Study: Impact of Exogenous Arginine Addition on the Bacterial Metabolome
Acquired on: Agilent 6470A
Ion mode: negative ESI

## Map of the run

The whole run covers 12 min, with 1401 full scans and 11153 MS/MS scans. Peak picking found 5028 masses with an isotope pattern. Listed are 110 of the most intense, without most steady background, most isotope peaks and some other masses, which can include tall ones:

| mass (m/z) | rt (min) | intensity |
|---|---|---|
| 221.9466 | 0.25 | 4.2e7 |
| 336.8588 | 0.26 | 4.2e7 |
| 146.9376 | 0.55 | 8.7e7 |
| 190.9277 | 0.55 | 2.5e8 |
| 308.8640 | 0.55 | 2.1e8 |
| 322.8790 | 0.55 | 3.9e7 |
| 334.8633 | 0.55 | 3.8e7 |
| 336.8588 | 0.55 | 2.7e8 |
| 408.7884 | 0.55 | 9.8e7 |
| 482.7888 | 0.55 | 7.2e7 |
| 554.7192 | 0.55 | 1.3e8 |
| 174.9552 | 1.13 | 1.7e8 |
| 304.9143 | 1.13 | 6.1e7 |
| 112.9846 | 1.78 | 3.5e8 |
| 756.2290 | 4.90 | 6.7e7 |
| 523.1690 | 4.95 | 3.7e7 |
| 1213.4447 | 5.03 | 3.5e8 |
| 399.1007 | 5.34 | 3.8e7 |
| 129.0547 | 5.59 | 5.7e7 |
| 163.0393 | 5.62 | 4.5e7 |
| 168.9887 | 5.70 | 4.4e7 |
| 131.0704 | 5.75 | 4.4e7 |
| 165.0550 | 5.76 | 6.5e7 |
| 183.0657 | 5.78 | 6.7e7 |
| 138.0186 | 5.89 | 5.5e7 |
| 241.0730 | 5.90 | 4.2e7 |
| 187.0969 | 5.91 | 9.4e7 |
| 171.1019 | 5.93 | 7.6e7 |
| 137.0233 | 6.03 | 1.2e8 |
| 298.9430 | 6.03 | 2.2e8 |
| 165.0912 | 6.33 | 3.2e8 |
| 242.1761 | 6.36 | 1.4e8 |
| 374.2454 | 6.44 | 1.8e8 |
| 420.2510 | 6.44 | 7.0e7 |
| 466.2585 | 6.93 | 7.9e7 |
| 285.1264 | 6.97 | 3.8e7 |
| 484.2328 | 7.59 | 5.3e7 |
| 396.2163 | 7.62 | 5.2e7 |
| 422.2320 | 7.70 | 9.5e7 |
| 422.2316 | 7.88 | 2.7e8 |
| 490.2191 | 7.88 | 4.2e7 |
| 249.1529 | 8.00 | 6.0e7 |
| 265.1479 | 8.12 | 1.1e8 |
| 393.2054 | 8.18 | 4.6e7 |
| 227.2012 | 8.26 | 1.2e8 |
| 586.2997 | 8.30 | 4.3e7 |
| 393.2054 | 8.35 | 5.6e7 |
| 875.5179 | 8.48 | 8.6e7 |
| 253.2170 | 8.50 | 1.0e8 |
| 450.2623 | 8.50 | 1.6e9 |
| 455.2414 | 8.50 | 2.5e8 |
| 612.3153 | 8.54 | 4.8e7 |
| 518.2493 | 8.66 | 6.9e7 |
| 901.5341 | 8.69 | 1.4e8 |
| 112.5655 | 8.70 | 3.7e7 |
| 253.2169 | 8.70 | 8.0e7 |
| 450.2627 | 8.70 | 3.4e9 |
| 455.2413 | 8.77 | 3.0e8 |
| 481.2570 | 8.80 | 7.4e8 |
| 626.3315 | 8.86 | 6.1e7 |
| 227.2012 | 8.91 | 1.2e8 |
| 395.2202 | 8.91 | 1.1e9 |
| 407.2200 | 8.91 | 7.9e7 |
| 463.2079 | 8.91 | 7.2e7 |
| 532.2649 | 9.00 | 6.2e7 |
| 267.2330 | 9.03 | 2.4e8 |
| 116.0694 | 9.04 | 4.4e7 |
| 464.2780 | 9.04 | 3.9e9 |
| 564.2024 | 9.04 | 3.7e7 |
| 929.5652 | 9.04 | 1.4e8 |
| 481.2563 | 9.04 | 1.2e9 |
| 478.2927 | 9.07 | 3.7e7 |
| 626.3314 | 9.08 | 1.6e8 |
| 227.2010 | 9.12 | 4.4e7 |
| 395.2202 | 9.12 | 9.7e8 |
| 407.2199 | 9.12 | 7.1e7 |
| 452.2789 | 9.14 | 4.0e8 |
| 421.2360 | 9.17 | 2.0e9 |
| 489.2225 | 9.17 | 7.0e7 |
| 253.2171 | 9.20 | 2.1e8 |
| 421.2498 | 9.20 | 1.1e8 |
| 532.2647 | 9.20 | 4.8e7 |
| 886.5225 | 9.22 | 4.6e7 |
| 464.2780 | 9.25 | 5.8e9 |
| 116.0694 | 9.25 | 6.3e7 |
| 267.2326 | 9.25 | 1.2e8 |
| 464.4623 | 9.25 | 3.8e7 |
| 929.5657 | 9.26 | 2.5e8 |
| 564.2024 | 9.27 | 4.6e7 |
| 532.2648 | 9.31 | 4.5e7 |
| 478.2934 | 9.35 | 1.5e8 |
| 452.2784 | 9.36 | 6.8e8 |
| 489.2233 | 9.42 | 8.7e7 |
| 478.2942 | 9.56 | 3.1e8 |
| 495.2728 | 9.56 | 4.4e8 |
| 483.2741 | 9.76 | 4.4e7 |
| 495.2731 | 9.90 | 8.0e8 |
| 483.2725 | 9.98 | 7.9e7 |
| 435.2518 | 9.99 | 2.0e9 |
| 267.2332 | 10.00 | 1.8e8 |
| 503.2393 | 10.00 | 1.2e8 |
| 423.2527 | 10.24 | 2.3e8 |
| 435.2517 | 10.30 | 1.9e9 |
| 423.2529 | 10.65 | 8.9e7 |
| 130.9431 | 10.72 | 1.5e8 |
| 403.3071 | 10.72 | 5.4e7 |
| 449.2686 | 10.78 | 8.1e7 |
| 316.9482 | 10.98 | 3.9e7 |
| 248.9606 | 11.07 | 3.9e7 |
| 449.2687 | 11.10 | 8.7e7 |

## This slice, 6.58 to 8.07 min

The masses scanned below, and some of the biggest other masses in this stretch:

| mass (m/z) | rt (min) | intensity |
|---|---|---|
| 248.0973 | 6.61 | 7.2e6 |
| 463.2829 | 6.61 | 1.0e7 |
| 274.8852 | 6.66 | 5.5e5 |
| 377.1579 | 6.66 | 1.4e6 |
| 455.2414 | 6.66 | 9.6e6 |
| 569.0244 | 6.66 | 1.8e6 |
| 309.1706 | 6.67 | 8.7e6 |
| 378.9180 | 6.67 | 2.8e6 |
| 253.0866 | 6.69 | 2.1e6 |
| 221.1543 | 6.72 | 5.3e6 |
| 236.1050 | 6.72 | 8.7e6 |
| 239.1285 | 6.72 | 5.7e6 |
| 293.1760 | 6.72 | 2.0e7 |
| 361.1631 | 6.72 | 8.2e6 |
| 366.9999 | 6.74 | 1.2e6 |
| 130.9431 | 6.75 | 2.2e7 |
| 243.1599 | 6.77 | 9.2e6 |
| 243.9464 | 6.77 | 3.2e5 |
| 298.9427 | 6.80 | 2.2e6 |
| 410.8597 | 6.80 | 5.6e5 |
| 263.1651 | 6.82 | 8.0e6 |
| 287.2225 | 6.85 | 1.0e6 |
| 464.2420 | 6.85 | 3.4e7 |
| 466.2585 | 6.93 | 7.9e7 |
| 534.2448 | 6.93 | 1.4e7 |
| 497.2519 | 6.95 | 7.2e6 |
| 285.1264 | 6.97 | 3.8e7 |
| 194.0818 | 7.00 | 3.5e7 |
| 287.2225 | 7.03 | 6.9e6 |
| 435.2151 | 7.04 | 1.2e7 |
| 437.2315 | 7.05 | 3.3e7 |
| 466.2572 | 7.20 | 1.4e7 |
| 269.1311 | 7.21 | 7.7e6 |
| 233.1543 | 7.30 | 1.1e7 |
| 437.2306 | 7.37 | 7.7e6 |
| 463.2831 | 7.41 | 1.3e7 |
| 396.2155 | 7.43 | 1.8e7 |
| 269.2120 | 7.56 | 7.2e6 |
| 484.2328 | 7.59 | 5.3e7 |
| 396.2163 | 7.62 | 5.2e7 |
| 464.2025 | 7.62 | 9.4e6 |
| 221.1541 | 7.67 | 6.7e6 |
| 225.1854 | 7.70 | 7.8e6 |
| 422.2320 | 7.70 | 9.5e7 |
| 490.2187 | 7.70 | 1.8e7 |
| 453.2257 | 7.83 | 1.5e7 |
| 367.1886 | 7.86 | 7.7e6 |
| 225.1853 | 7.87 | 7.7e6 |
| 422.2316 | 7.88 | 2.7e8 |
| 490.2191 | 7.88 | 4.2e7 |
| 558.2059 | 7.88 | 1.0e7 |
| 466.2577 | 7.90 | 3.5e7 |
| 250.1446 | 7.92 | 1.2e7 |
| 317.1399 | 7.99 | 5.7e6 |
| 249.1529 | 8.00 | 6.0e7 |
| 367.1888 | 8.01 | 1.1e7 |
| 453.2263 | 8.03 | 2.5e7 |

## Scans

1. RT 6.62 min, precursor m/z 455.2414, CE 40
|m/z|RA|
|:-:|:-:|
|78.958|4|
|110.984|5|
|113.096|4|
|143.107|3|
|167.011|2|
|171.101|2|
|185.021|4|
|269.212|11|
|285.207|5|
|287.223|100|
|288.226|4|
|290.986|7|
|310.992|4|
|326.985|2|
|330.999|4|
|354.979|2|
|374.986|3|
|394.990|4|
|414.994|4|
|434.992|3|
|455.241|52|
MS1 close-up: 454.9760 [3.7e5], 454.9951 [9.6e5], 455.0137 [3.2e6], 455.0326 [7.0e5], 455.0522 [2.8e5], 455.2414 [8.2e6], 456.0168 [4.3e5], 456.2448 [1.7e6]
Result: C20H40O9P-; most likely C18H37O7P as [M+CH3COO]-. No structure assigned. Class: Glycerophospholipids. Another ion of the same compound would help confirm this.
Peak formulas, by exact mass:
78.958 O3P-
110.984 CH4O4P-
269.212 C16H29O3- (loss of C4H11O6P)
285.207 C16H29O4- (loss of C4H11O5P)
287.223 C16H31O4- (loss of C4H9O5P)
455.241 precursor

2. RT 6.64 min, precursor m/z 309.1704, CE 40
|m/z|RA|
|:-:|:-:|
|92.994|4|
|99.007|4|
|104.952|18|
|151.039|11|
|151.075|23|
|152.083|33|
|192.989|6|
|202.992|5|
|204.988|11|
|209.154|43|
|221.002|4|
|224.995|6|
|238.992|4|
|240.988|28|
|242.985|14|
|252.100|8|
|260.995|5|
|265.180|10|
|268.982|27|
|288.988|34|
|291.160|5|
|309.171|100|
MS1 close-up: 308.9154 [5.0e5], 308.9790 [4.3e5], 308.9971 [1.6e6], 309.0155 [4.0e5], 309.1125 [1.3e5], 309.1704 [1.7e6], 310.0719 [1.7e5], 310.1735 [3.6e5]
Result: C17H25O5-; most likely C17H26O5 as [M-H]-. No structure assigned. The spectrum may be mixed.

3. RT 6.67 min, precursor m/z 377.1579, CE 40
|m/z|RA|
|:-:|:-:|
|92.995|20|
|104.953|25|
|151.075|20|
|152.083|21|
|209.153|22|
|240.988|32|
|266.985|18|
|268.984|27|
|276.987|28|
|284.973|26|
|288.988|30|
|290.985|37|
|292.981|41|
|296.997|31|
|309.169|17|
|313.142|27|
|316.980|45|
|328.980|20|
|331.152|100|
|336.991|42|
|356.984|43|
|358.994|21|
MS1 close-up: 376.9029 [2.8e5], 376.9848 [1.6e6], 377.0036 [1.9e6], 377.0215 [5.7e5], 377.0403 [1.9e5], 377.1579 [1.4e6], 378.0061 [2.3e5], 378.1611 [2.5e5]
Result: Elutes with scan 2, and the two masses fit one molecule, C17H26O5, as [M-H]- there and [M-H+HCOONa]- here. Without that clue: Ion formula probably C18H24F3O5-. Another ion of the same compound would help confirm this. Some main peaks are unassigned, so the spectrum may be mixed. The spectrum may be mixed.

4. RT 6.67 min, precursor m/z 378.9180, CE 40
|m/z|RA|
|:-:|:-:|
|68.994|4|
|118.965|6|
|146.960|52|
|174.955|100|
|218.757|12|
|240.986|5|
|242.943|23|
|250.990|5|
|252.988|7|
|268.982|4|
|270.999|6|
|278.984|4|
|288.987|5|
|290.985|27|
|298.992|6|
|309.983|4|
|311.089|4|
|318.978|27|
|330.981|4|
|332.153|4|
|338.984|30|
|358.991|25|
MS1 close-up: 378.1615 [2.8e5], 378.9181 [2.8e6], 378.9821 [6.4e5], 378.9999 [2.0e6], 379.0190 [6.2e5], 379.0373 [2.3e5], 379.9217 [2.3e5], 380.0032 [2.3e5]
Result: Likely inorganic or metal-containing ion. A better scan would help confirm this. The spectrum may be mixed.

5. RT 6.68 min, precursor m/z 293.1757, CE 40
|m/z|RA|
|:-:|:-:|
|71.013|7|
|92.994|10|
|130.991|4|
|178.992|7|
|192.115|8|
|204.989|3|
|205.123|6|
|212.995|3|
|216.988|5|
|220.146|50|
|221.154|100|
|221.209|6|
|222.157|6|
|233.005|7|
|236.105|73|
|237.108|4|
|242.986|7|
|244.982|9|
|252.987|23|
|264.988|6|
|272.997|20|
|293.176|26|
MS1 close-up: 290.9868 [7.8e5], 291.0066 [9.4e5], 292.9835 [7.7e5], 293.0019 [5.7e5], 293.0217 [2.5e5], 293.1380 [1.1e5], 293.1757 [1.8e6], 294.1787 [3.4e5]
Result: The ion is C17H25O4-. Class: Prenol lipids.
Peak formulas, by exact mass:
71.013 C3H3O2-
205.123 C13H17O2- (loss of C4H8O2)
221.154 C14H21O2- (loss of C3H4O2)
293.176 precursor
Possible structures for C17H28O5 [M-H-H2O]- (probability):
Arteether, CCOC1OC2OC3(C)CCC4C(C)CCC(C1C)C24OO3: 24%
not listed: 76%

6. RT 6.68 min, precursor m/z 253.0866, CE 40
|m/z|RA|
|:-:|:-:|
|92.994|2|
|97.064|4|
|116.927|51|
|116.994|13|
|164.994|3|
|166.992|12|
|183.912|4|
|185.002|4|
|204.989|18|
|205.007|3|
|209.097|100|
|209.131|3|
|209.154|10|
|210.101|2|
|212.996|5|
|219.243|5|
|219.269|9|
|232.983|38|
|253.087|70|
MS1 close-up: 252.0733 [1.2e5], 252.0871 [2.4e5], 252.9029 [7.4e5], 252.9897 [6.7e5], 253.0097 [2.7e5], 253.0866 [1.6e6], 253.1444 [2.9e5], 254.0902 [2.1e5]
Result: C16H13O3-; most likely C16H14O3 as [M-H]-. No structure assigned. The spectrum may be mixed.

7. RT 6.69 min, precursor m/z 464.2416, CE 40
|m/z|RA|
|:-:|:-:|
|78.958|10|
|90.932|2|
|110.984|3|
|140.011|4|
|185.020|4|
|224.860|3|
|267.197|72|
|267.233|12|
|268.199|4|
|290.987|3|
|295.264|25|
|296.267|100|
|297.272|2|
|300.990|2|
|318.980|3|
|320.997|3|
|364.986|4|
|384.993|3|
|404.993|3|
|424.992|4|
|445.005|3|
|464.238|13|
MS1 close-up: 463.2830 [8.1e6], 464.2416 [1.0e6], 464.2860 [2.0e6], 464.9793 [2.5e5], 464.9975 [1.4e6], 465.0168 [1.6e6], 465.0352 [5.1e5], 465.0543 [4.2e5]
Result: Ion formula probably C21H39NO8P-. Another ion of the same compound would help confirm this. The spectrum may be mixed.
Peak formulas, by exact mass:
78.958 O3P-
267.197 C16H27O3- (loss of C5H12NO5P)
267.233 C17H31O2- (loss of C4H8NO6P)
295.264 C19H35O2- (loss of C2H4NO6P)
464.238 precursor

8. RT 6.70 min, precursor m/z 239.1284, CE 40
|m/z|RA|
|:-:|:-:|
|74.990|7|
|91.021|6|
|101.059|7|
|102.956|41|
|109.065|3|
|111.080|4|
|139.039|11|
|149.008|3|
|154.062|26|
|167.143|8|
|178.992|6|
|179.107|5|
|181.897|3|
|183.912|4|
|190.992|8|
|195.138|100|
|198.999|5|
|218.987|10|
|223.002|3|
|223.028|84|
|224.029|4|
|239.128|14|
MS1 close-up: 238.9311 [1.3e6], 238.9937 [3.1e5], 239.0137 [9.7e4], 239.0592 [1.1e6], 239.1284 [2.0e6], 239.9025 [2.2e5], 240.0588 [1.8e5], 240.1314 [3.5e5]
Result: C13H19O4-; most likely C13H20O4 as [M-H]-. No structure assigned.
Peak formulas, by exact mass:
101.059 C5H9O2- (loss of C8H10O2)
111.080 C7H11O- (loss of C6H8O3)
139.039 C7H7O3- (loss of C6H12O)
167.143 C11H19O- (loss of C2O3)
179.107 C11H15O2- (loss of C2H4O2)
195.138 C12H19O2- (loss of CO2)
239.128 precursor
Possible structures for C13H20O4 [M-H]- (probability):
CC(C)CC(=O)C1=C(O)C(CC(C)C)OC1=O: 19%
not listed: 81%

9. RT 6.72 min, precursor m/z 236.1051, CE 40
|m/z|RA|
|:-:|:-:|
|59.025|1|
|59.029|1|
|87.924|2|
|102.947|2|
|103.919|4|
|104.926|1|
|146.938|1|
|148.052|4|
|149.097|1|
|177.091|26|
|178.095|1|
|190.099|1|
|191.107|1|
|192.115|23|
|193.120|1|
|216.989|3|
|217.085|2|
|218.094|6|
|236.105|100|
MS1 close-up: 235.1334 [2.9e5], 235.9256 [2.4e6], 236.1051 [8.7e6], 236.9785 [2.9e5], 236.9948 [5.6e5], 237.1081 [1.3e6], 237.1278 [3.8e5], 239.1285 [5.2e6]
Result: Mass differences fit H2O to 218.094, CO2 to 192.115. Formula candidates: C11H14N3O3- 0.81. Top candidate: [M-H]- of C11H15N3O3. Under C11H14N3O3-: fragments: 218.094 C11H12N3O2-, 192.115 C10H14N3O-, 190.099 C10H12N3O-, 148.052 C7H6N3O-.

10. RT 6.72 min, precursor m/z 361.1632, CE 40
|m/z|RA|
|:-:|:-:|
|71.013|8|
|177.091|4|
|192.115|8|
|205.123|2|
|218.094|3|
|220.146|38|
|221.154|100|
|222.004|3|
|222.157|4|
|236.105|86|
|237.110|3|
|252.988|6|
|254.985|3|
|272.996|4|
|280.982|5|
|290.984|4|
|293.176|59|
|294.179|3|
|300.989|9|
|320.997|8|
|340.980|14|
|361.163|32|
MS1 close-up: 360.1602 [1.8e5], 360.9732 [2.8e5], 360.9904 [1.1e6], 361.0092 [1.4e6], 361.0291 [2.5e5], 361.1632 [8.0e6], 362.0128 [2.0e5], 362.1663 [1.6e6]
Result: Tentatively CC(C)(C)C1=CC(O)(CCC(=O)O)C=C(C(C)(C)C)C1=O (C17H26O4, [M-H+HCOONa]-). Another ion of the same compound would help confirm this.
Peak formulas, by exact mass:
221.154 C14H21O2- (loss of C4H5NaO4)
293.176 C17H25O4- (loss of CHNaO2)
361.163 precursor

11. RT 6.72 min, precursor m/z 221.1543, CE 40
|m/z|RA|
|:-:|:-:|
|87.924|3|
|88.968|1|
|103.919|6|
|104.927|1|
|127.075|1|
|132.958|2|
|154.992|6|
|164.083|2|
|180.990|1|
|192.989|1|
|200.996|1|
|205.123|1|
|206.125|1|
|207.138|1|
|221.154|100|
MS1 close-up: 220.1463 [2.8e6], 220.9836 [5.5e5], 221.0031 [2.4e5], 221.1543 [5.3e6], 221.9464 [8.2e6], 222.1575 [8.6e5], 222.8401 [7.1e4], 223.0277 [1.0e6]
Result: Comes out with scan 10, whose fragments include this mass, so it may be a piece broken off in the ion source. Going by this scan only: C14H21O2-; most likely C14H22O2 as [M-H]-. No structure assigned.

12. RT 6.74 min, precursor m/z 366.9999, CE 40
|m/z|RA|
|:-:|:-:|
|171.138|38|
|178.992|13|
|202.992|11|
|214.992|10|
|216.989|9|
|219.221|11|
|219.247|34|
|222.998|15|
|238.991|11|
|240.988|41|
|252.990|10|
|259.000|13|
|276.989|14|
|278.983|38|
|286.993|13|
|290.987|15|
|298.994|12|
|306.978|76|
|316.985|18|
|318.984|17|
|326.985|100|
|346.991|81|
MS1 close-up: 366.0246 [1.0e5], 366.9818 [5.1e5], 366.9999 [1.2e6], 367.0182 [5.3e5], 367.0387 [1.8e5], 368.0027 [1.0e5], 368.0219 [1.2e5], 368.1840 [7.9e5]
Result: Mass differences fit HF to 346.991, C2H4O2 to 306.978. The spectrum may be mixed.

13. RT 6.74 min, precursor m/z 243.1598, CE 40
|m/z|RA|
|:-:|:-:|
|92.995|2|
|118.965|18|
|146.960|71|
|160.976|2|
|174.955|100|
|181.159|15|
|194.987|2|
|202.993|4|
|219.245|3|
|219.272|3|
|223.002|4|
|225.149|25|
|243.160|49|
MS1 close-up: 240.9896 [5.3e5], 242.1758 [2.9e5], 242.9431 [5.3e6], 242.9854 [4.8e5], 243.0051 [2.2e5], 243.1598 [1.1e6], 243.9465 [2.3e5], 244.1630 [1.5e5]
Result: Likely Brassylic acid, O=C(O)CCCCCCCCCCCC(=O)O or a close isomer (C13H24O4, [M-H]-). Some main peaks are unassigned, so the spectrum may be mixed. The spectrum may be mixed.

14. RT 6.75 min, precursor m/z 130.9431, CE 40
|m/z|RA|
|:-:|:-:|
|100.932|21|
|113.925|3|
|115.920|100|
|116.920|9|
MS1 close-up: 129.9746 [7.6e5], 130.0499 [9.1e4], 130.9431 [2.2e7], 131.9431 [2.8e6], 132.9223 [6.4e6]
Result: Likely inorganic or metal-containing ion.

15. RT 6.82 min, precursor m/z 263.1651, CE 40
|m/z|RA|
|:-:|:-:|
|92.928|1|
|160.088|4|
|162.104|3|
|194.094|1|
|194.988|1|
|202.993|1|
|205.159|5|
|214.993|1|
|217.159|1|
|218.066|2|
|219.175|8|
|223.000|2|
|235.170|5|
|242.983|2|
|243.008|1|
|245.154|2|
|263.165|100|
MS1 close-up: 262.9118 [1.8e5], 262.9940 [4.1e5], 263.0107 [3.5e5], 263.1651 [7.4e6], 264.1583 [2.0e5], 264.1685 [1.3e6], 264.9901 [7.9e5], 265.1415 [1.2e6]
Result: The ion is C16H23O3-.
Peak formulas, by exact mass:
205.159 C14H21O- (loss of C2H2O2)
217.159 C15H21O- (loss of CH2O2)
219.175 C15H23O- (loss of CO2)
235.170 C15H23O2- (loss of CO)
245.154 C16H21O2- (loss of H2O)
263.165 precursor

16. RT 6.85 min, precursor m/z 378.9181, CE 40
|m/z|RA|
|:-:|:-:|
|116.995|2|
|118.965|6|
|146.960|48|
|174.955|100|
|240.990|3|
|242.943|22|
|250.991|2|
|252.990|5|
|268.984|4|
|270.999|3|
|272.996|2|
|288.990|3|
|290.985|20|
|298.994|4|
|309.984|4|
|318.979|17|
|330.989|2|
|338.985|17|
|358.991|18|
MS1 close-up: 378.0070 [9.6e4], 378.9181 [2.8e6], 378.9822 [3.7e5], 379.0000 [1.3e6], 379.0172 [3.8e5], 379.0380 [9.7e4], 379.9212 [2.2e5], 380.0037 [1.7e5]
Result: Likely inorganic or metal-containing ion. A better scan would help confirm this.

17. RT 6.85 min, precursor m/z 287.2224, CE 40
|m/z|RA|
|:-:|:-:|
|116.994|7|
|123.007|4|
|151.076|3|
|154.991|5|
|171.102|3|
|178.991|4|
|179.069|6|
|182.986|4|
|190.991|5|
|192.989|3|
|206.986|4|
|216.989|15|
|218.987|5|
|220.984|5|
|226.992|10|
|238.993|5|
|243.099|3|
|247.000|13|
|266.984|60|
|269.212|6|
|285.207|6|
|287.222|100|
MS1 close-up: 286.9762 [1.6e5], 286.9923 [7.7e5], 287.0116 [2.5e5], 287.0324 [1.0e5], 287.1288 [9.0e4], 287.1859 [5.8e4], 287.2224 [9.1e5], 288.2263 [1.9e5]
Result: C16H31O4-; most likely C16H32O4 as [M-H]-. No structure assigned. The spectrum may be mixed.

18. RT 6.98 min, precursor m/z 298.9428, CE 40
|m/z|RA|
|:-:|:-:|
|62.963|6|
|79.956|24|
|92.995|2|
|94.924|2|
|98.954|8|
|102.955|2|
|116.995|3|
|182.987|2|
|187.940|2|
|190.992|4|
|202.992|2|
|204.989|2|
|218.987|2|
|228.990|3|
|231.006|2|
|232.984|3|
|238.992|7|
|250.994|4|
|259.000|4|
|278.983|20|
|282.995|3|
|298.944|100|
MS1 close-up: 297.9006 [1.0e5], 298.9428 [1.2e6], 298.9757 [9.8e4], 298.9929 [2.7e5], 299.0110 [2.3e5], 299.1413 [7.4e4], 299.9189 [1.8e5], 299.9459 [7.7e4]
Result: Likely inorganic or metal-containing ion. A better scan would help confirm this.

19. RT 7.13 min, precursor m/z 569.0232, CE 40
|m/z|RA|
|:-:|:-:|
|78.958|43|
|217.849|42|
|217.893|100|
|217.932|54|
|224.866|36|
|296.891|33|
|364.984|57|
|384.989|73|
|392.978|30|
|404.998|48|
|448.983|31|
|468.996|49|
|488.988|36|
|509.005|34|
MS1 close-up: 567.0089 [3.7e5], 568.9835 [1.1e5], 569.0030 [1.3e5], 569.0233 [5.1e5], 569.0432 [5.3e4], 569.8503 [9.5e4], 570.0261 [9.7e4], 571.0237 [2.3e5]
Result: Likely inorganic or metal-containing ion.

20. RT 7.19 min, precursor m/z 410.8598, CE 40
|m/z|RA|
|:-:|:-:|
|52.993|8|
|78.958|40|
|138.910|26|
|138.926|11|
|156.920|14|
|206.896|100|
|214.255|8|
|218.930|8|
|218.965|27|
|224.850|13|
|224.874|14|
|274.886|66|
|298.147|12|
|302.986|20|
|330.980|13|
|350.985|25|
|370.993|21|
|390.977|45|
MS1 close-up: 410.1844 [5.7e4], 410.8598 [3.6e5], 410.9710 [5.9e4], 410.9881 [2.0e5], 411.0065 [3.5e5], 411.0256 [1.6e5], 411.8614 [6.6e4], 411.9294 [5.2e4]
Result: Likely inorganic or metal-containing ion. The spectrum may be mixed.

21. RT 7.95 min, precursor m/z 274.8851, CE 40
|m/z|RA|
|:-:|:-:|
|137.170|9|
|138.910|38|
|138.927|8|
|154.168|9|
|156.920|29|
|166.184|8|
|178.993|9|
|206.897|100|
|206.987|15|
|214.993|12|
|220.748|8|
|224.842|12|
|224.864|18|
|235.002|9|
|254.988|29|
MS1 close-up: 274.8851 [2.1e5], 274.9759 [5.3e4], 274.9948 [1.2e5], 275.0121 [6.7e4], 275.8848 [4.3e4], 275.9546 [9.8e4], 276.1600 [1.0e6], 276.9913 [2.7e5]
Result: Likely inorganic or metal-containing ion. The spectrum may be mixed.

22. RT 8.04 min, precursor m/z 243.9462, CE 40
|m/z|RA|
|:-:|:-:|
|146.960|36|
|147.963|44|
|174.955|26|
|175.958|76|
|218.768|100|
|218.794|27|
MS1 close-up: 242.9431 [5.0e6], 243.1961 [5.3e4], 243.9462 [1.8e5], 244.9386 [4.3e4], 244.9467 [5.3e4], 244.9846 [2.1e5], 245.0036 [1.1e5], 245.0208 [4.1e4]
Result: Likely inorganic or metal-containing ion.

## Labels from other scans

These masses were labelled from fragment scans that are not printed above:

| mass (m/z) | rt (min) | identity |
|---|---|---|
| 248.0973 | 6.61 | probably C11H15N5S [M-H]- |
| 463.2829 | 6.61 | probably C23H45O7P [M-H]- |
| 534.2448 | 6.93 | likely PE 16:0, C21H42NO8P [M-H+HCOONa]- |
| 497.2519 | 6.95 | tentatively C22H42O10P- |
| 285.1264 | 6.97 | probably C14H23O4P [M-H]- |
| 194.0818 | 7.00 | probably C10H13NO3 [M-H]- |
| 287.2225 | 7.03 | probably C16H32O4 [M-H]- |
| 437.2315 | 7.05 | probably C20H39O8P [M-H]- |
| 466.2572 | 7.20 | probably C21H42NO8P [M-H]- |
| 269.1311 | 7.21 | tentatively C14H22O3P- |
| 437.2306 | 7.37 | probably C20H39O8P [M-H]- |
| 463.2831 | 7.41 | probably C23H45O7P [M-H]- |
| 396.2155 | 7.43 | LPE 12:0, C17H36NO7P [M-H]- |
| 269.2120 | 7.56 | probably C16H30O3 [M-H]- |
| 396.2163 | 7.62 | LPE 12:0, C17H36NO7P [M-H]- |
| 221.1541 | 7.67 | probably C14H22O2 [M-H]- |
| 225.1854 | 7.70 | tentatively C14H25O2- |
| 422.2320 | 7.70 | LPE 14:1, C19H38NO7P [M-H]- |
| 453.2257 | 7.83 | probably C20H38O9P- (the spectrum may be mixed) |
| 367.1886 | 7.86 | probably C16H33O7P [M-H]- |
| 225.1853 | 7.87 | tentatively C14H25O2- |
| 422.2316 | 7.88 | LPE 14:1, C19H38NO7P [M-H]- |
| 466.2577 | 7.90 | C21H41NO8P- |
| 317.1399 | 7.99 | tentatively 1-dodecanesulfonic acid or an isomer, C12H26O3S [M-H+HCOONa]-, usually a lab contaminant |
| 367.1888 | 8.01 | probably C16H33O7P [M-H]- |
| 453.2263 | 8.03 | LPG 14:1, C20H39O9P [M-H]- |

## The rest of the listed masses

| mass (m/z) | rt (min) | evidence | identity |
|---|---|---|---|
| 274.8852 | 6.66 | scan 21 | probably an inorganic or metal-containing ion |
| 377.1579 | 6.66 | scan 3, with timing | tentatively C18H24F3O5- (the spectrum may be mixed), though it may just be [M-H+HCOONa]- of the molecule that gives 309.1706 (C17H26O5) |
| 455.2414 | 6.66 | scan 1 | probably C18H37O7P [M+CH3COO]- |
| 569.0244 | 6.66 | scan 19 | probably an inorganic or metal-containing ion |
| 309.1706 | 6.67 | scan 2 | probably C17H26O5 [M-H]- (the spectrum may be mixed) |
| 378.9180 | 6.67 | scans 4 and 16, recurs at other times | probably an inorganic or metal-containing ion (perhaps background, or a peak's tail) |
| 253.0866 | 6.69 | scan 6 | probably C16H14O3 [M-H]- (the spectrum may be mixed) |
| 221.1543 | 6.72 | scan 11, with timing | C14H21O2-, probably an in-source fragment of the molecule that gives 361.1631 (tentatively CC(C)(C)C1=CC(O)(CCC(=O)O)C=C(C(C)(C)C)C1=O), usually a lab contaminant |
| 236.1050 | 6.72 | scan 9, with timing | probably an in-source fragment of the molecule that gives 361.1631 (tentatively CC(C)(C)C1=CC(O)(CCC(=O)O)C=C(C(C)(C)C)C1=O), usually a lab contaminant |
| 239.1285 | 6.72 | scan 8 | probably C13H20O4 [M-H]- |
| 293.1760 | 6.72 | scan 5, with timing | probably [M-H]- of the molecule that gives 361.1631 (tentatively CC(C)(C)C1=CC(O)(CCC(=O)O)C=C(C(C)(C)C)C1=O), usually a lab contaminant |
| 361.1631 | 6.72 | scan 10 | tentatively CC(C)(C)C1=CC(O)(CCC(=O)O)C=C(C(C)(C)C)C1=O, C17H26O4 [M-H+HCOONa]-, usually a lab contaminant |
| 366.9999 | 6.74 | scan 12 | unassigned |
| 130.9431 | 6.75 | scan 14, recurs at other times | probably an inorganic or metal-containing ion (perhaps background, or a peak's tail) |
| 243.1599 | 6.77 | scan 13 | likely Brassylic acid or an isomer, C13H24O4 [M-H]- (the spectrum may be mixed), usually a lab contaminant |
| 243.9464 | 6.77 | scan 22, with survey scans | probably an isotope peak of 242.9431 |
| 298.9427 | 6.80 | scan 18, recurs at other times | probably an inorganic or metal-containing ion (perhaps background, or a peak's tail) |
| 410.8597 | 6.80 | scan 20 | probably an inorganic or metal-containing ion |
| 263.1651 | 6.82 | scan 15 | C16H23O3- |
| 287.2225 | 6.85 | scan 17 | probably C16H32O4 [M-H]- (the spectrum may be mixed) |
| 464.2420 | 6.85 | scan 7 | tentatively C21H39NO8P- (the spectrum may be mixed) |
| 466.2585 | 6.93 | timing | probably [M-H]- of the molecule that gives 534.2448 (likely PE 16:0) |
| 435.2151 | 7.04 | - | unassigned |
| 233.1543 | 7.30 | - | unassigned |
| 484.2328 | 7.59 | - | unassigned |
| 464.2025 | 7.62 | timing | probably [M-H+HCOONa]- of the molecule that gives 396.2163 (LPE 12:0) |
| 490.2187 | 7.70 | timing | probably [M-H+HCOONa]- of the molecule that gives 422.2320 (LPE 14:1) |
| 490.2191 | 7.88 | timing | probably [M-H+HCOONa]- of the molecule that gives 422.2316 (LPE 14:1) |
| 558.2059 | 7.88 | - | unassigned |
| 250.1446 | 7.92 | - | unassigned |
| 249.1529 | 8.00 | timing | probably [M-H]- of the molecule that gives 317.1399 (tentatively 1-dodecanesulfonic acid or an isomer), usually a lab contaminant |

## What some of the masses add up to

- At 6.72 min, 4 masses probably come from one molecule, tentatively CC(C)(C)C1=CC(O)(CCC(=O)O)C=C(C(C)(C)C)C1=O (C17H26O4), usually a lab contaminant: 361.1631 [M-H+HCOONa]-, 293.1760 [M-H]-, 221.1543 fragment and 236.1050 fragment.
- At 6.93 min, 2 masses probably come from one molecule, likely PE 16:0 (C21H42NO8P): 534.2448 [M-H+HCOONa]- and 466.2585 [M-H]-.
- At 7.62 min, 2 masses probably come from one molecule, LPE 12:0 (C17H36NO7P): 396.2163 [M-H]- and 464.2025 [M-H+HCOONa]-.
- At 7.70 min, 2 masses probably come from one molecule, LPE 14:1 (C19H38NO7P): 422.2320 [M-H]- and 490.2187 [M-H+HCOONa]-.
- At 7.88 min, 2 masses probably come from one molecule, LPE 14:1 (C19H38NO7P): 422.2316 [M-H]- and 490.2191 [M-H+HCOONa]-.
- At 7.99 min, 2 masses probably come from one molecule, tentatively 1-dodecanesulfonic acid or an isomer (C12H26O3S), usually a lab contaminant: 317.1399 [M-H+HCOONa]- and 249.1529 [M-H]-.